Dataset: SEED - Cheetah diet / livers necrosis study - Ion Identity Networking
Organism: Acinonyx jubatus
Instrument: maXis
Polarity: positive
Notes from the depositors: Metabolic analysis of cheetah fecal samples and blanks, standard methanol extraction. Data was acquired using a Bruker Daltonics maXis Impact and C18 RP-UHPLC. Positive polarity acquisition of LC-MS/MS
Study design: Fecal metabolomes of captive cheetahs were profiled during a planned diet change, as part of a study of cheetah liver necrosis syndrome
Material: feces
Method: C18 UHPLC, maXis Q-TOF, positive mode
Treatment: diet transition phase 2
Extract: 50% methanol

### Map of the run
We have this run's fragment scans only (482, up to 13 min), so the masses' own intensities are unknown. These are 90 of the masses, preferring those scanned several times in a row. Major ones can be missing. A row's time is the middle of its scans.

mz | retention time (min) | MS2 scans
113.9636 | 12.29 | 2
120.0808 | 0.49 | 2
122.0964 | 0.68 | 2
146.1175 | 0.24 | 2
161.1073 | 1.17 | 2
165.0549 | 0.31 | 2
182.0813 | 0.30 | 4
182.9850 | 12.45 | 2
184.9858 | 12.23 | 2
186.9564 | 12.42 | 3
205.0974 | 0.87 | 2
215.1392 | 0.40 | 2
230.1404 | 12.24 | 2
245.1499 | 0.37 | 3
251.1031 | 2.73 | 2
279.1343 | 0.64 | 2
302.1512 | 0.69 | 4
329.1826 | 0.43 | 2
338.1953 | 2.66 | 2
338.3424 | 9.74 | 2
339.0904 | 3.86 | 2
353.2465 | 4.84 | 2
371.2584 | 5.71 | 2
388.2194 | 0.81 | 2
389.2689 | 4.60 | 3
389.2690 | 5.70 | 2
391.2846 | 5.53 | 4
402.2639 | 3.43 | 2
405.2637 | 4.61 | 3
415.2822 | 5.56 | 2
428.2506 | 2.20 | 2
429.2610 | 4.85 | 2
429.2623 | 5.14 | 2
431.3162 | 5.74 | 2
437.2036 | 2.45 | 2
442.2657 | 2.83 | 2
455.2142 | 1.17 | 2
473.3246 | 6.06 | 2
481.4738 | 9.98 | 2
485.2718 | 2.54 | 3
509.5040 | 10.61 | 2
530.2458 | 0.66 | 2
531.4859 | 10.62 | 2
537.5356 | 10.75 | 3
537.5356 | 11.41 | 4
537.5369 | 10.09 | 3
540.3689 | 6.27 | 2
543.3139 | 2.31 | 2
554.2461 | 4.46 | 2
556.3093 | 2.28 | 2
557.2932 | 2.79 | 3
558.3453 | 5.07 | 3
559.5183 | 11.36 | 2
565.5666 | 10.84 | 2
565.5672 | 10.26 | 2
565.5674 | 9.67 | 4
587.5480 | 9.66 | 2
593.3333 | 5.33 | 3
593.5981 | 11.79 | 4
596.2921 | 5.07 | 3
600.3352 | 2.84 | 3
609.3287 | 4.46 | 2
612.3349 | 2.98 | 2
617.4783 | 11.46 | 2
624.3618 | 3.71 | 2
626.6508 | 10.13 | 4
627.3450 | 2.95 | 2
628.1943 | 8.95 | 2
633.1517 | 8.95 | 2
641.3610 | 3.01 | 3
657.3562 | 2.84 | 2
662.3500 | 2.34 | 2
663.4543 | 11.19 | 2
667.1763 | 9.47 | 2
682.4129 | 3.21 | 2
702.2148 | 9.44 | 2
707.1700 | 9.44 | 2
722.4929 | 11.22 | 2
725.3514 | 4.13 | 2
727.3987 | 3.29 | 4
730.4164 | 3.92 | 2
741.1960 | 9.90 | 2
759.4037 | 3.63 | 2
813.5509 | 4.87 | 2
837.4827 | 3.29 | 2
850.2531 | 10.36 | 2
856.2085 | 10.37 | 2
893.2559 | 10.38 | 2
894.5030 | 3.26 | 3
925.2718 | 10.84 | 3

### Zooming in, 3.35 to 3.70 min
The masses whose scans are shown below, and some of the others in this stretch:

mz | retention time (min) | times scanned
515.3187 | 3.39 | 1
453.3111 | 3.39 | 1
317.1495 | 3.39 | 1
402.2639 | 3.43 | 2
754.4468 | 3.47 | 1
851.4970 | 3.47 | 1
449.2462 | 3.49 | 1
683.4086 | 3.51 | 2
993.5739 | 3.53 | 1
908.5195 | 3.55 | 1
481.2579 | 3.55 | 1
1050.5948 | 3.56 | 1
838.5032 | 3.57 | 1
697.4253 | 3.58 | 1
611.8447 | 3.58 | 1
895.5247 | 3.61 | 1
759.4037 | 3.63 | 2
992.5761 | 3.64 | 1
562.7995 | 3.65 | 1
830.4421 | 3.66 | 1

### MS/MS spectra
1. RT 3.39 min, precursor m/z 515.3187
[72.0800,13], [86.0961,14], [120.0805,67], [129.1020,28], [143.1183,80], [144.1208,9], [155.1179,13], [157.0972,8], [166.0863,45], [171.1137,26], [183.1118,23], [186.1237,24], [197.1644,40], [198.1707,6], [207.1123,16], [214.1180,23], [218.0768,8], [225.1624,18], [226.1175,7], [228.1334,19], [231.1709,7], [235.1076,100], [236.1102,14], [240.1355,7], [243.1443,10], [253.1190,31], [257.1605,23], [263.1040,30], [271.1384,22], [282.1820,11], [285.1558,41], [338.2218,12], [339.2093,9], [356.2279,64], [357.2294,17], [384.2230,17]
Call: Tentative composition C23H43N6O7+. Confidence 0.54.
Peak formulas, by exact mass: m/z 338.2218 C21H28N3O+ | m/z 285.1558 C12H21N4O4+ | m/z 282.1820 C14H24N3O3+ | m/z 263.1040 C14H11N6+ | m/z 257.1605 C11H21N4O3+ | m/z 235.1076 C12H15N2O3+ | m/z 231.1709 C11H23N2O3+ | m/z 228.1334 C8H16N6O2+• | m/z 218.0768 C7H12N3O5+ | m/z 214.1180 C9H16N3O3+ | m/z 207.1123 C11H15N2O2+ | m/z 197.1644 C11H21N2O+ | m/z 186.1237 C8H16N3O2+ | m/z 183.1118 C7H13N5O+• | m/z 171.1137 C8H15N2O2+ | m/z 166.0863 C9H12NO2+ | m/z 157.0972 C7H13N2O2+ | m/z 155.1179 C8H15N2O+ | m/z 143.1183 C7H15N2O+ | m/z 129.1020 C6H13N2O+ | m/z 120.0805 C8H10N+ | m/z 86.0961 C5H12N+ | m/z 72.0800 C4H10N+

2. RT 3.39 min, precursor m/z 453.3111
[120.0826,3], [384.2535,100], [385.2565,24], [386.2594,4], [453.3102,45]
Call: Ranked ion formulas (unconfirmed): C28H41N2O3+, score 0.68. The first would be C28H40N2O3 as [M+H]+. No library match.

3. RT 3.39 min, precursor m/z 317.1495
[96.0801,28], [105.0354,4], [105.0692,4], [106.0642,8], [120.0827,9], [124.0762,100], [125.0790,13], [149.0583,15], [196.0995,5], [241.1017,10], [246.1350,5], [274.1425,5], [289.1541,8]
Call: Small ions: 124.0762 C7H10NO+. Ranked ion formulas (unconfirmed): C17H21N2O4+, score 0.41. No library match.

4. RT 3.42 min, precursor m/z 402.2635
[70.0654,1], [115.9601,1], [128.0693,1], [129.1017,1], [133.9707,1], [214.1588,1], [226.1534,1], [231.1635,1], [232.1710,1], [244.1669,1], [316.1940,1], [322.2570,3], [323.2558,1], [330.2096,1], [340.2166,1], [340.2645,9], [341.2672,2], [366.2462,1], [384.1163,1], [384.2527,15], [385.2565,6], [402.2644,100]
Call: Tentative composition C24H36NO4+. A better scan would help confirm this. Confidence 0.77.
Peak formulas, by exact mass: m/z 402.2644 C24H36NO4+ (precursor) | m/z 384.2527 C24H34NO3+ (loss of H2O) | m/z 340.2645 C23H34NO+ (loss of CH2O3) | m/z 214.1588 C15H20N+
Chance of each structure for C24H35NO4 [M+H]+: Aspochalasin D, CC1=CC2C=C(C)C(C)C3C(CC(C)C)N=C(O)C23C(=O)C=CC(O)C(O)CC1, p=0.12 | CC(=CC1C=C(C)C(C)C2C(CC(C)C)NC(=O)C12C(=O)CCC=O)CCC=O, p=0.05 | none of these, p=0.83

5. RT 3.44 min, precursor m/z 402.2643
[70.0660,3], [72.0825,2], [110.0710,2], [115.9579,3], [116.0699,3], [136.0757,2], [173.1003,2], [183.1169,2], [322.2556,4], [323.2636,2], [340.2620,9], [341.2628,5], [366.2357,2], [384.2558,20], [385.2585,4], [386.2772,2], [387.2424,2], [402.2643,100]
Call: Tentative composition C24H36NO4+. A better scan would help confirm this.

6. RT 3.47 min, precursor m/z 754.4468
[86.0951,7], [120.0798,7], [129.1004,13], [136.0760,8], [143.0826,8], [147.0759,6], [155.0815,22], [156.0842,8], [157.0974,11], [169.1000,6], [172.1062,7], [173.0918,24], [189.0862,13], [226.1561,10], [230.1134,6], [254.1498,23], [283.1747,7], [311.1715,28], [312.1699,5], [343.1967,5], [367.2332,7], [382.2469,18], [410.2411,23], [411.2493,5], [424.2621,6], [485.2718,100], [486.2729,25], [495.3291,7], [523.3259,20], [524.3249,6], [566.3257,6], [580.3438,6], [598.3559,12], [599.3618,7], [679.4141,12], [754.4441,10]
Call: Neutral losses: C2H5NO2 to 679.4141. Small ions: 173.0918 C7H13N2O3+, 157.0974 C7H13N2O2+, 155.0815 C7H11N2O2+, 136.0760 C8H10NO+. No confident formula. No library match.

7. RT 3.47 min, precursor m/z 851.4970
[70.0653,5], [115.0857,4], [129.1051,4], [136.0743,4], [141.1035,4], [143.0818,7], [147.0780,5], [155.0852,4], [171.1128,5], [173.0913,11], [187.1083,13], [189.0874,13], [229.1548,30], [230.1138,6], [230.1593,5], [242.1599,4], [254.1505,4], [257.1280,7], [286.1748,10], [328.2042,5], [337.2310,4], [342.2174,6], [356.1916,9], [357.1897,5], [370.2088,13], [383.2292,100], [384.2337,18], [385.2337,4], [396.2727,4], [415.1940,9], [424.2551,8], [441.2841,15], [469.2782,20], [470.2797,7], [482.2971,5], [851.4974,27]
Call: Small ions: 171.1128 C8H15N2O2+, 143.0818 C6H11N2O2+, 70.0653 C4H8N+. No confident formula. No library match.

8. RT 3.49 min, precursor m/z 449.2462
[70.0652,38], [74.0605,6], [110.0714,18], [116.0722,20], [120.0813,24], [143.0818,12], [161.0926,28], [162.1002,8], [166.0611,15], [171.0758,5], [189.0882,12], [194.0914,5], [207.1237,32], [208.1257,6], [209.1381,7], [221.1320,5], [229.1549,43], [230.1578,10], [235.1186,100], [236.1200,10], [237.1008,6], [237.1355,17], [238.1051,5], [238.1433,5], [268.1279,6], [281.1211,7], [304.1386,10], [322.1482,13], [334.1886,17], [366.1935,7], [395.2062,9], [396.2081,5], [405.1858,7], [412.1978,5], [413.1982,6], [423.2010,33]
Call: Probably not a sample metabolite as such: magnesium adduct ion, MgC17H37N4O8+. Confidence 0.81.

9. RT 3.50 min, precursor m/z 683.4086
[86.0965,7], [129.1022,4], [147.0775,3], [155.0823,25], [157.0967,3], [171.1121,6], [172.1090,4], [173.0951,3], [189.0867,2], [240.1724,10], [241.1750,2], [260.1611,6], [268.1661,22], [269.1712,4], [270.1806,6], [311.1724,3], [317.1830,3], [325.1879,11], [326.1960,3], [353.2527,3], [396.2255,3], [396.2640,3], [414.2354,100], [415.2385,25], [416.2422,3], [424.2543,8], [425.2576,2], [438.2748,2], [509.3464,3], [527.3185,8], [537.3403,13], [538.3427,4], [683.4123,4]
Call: C31H55N8O9+; most likely C31H54N8O9 as [M+H]+. No structure assigned. Confidence 0.86. Likely class: Polypeptides.
Peak formulas, by exact mass: m/z 683.4123 C31H55N8O9+ (precursor) | m/z 537.3403 C26H45N6O6+ | m/z 527.3185 C24H43N6O7+ | m/z 414.2354 C18H32N5O6+ | m/z 270.1806 C13H24N3O3+ | m/z 268.1661 C13H22N3O3+ | m/z 172.1090 C7H14N3O2+ | m/z 171.1121 C8H15N2O2+ | m/z 155.0823 C7H11N2O2+ | m/z 86.0965 C5H12N+

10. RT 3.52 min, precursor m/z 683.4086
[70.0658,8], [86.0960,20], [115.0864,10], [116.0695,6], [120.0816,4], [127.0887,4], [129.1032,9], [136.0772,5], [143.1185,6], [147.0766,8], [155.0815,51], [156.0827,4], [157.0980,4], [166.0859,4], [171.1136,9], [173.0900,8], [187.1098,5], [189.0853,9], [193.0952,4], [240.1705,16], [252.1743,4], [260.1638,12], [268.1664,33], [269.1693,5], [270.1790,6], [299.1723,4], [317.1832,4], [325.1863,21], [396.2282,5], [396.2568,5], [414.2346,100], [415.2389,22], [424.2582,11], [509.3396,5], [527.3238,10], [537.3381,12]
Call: C31H55N8O9+; most likely C31H54N8O9 as [M+H]+. No structure assigned. Confidence 0.85. Likely class: Polypeptides.
Peak formulas, by exact mass: m/z 509.3396 C20H45N8O7+ | m/z 424.2582 C22H36N2O6+• | m/z 414.2346 C18H32N5O6+ | m/z 396.2568 C14H34N7O6+ | m/z 268.1664 C13H22N3O3+ | m/z 240.1705 C12H22N3O2+ | m/z 171.1136 C8H15N2O2+ | m/z 166.0859 C9H12NO2+ | m/z 157.0980 C7H13N2O2+ | m/z 155.0815 C7H11N2O2+ | m/z 147.0766 C5H11N2O3+ | m/z 143.1185 C7H15N2O+ | m/z 129.1032 C6H13N2O+ | m/z 120.0816 C8H10N+ | m/z 115.0864 C5H11N2O+ | m/z 86.0960 C5H12N+ | m/z 70.0658 C4H8N+

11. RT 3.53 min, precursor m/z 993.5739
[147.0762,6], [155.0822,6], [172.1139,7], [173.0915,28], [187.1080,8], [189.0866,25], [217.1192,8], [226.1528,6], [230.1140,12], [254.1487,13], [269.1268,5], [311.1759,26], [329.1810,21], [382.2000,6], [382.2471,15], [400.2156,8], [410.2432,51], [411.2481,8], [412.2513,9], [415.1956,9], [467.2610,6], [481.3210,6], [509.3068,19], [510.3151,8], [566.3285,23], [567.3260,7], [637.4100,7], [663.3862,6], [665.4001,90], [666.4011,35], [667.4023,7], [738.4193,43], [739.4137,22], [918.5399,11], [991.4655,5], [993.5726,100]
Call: Neutral losses: C2H5NO2 to 918.5399. Small ions: 147.0762 C5H11N2O3+. No confident formula. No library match.

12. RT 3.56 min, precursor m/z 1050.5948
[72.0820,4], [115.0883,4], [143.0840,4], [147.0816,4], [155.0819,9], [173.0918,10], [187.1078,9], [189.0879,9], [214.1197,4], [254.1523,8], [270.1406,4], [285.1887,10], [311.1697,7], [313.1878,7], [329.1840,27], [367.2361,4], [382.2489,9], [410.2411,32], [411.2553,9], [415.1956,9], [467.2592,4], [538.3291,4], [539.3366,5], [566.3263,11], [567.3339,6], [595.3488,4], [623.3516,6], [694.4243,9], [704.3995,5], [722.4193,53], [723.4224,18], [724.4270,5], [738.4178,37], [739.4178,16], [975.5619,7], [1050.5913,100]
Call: Neutral losses: C2H5NO2 to 975.5619. Small ions: 173.0918 C7H13N2O3+, 155.0819 C7H11N2O2+. No confident formula. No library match.

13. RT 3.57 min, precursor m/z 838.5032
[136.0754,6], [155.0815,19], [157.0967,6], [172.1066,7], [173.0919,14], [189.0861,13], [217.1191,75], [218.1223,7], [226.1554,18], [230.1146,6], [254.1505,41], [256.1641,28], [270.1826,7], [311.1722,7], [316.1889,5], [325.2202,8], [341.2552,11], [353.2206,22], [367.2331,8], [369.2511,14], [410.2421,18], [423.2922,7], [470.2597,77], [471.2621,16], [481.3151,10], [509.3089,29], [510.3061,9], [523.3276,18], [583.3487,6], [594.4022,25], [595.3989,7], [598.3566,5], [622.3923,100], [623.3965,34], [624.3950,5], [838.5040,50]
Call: Small ions: 173.0919 C7H13N2O3+, 155.0815 C7H11N2O2+, 136.0754 C8H10NO+. No confident formula. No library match.

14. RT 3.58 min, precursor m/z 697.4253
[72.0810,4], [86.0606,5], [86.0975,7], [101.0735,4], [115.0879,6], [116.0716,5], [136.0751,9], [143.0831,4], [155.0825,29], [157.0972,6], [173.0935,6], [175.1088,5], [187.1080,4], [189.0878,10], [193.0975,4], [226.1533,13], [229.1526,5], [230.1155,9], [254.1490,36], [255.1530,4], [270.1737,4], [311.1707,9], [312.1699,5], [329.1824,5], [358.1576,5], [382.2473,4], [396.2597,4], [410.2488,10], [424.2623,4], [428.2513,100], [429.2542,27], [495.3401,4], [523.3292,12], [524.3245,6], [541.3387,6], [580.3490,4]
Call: Tentative composition C32H57N8O9+. Confidence 0.65.
Peak formulas, by exact mass: m/z 524.3245 C29H42N5O4+ | m/z 523.3292 C30H43N4O4+ | m/z 428.2513 C19H34N5O6+ | m/z 358.1576 C10H24N5O9+ | m/z 254.1490 C10H18N6O2+• | m/z 230.1155 C10H12N7+ | m/z 226.1533 C9H18N6O+• | m/z 175.1088 C7H15N2O3+ | m/z 157.0972 C7H13N2O2+ | m/z 155.0825 C7H11N2O2+ | m/z 136.0751 C8H10NO+ | m/z 116.0716 C5H10NO2+ | m/z 86.0975 C5H12N+ | m/z 86.0606 C4H8NO+ | m/z 72.0810 C4H10N+

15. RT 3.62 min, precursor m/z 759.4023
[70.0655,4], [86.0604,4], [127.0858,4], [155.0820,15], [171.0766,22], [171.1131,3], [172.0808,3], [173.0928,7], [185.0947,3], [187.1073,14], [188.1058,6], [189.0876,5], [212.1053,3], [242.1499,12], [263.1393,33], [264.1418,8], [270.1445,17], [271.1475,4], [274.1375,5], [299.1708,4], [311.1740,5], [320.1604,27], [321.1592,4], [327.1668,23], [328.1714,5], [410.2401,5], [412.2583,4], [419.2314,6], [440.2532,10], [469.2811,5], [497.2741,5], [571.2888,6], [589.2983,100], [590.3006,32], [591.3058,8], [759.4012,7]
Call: C36H55N8O10+; most likely C36H54N8O10 as [M+H]+. No structure assigned. Confidence 0.79.
Peak formulas, by exact mass: m/z 759.4012 C36H55N8O10+ (precursor) | m/z 589.2983 C28H41N6O8+ | m/z 497.2741 C26H41O9+ | m/z 419.2314 C22H27N8O+ | m/z 320.1604 C16H22N3O4+ | m/z 270.1445 C12H20N3O4+ | m/z 263.1393 C14H19N2O3+ | m/z 242.1499 C11H20N3O3+ | m/z 187.1073 C8H15N2O3+ | m/z 173.0928 C7H13N2O3+ | m/z 171.0766 C7H11N2O3+ | m/z 155.0820 C7H11N2O2+ | m/z 70.0655 C4H8N+

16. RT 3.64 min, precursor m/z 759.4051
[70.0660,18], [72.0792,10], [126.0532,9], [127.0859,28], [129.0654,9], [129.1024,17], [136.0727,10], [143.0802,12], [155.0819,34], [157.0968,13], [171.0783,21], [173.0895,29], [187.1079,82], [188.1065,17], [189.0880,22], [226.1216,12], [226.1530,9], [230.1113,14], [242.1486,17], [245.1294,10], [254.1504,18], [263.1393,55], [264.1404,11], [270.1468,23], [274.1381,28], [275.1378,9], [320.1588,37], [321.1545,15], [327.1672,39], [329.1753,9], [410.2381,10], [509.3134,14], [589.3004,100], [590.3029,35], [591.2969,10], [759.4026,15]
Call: C36H55N8O10+; most likely C36H54N8O10 as [M+H]+. No structure assigned. A better scan would help confirm this. Confidence 0.74.
Peak formulas, by exact mass: m/z 759.4026 C36H55N8O10+ (precursor) | m/z 509.3134 C29H41N4O4+ | m/z 410.2381 C18H36NO9+ | m/z 321.1545 C14H25O8+ | m/z 274.1381 C9H18N6O4+• | m/z 270.1468 C13H16N7+ | m/z 263.1393 C14H19N2O3+ | m/z 254.1504 C12H20N3O3+ | m/z 245.1294 C14H17N2O2+ | m/z 242.1486 C9H18N6O2+• | m/z 226.1216 C13H14N4+• | m/z 188.1065 C12H14NO+ | m/z 187.1079 C8H15N2O3+ | m/z 171.0783 C10H9N3+• | m/z 157.0968 C7H13N2O2+ | m/z 155.0819 C7H11N2O2+ | m/z 129.1024 C6H13N2O+ | m/z 129.0654 C5H9N2O2+ | m/z 127.0859 C6H11N2O+ | m/z 70.0660 C4H8N+

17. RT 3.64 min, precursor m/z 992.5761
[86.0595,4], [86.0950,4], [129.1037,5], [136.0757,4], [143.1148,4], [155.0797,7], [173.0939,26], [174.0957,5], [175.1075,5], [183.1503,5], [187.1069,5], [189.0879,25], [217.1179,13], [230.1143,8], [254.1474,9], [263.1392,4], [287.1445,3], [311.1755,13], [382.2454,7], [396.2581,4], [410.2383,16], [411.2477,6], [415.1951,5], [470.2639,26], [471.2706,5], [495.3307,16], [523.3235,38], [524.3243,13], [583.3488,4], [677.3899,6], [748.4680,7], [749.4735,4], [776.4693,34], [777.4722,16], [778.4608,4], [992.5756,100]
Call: Small ions: 136.0757 C8H10NO+, 86.0595 C4H8NO+. No confident formula. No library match.

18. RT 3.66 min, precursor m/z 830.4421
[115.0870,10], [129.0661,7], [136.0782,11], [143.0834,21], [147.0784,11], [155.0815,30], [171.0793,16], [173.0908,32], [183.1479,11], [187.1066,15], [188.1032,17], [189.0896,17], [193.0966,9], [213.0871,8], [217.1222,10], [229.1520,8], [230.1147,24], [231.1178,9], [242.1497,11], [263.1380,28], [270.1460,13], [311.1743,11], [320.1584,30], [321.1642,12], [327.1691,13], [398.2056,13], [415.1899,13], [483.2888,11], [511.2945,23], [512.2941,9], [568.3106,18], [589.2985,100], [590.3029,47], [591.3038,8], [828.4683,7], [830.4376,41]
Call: Small ions: 155.0815 C7H11N2O2+, 129.0661 C5H9N2O2+, 115.0870 C5H11N2O+. No confident formula. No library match.

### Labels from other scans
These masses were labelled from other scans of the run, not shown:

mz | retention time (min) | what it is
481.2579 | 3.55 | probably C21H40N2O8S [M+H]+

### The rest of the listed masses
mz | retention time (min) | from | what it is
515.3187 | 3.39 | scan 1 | tentatively C23H43N6O7+
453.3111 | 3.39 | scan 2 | unassigned
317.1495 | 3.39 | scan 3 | unassigned
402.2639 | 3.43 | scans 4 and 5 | tentatively C24H36NO4+
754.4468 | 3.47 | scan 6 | unassigned
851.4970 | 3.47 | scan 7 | unassigned
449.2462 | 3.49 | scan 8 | probably a magnesium adduct ion
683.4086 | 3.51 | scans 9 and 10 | probably C31H54N8O9 [M+H]+
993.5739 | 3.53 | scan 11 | unassigned
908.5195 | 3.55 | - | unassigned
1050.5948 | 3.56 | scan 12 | unassigned
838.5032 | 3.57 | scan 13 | unassigned
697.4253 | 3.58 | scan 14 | tentatively C32H57N8O9+
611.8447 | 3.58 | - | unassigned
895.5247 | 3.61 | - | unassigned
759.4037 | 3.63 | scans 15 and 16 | probably C36H54N8O10 [M+H]+
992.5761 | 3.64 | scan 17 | unassigned
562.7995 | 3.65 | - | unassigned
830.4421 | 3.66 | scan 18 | unassigned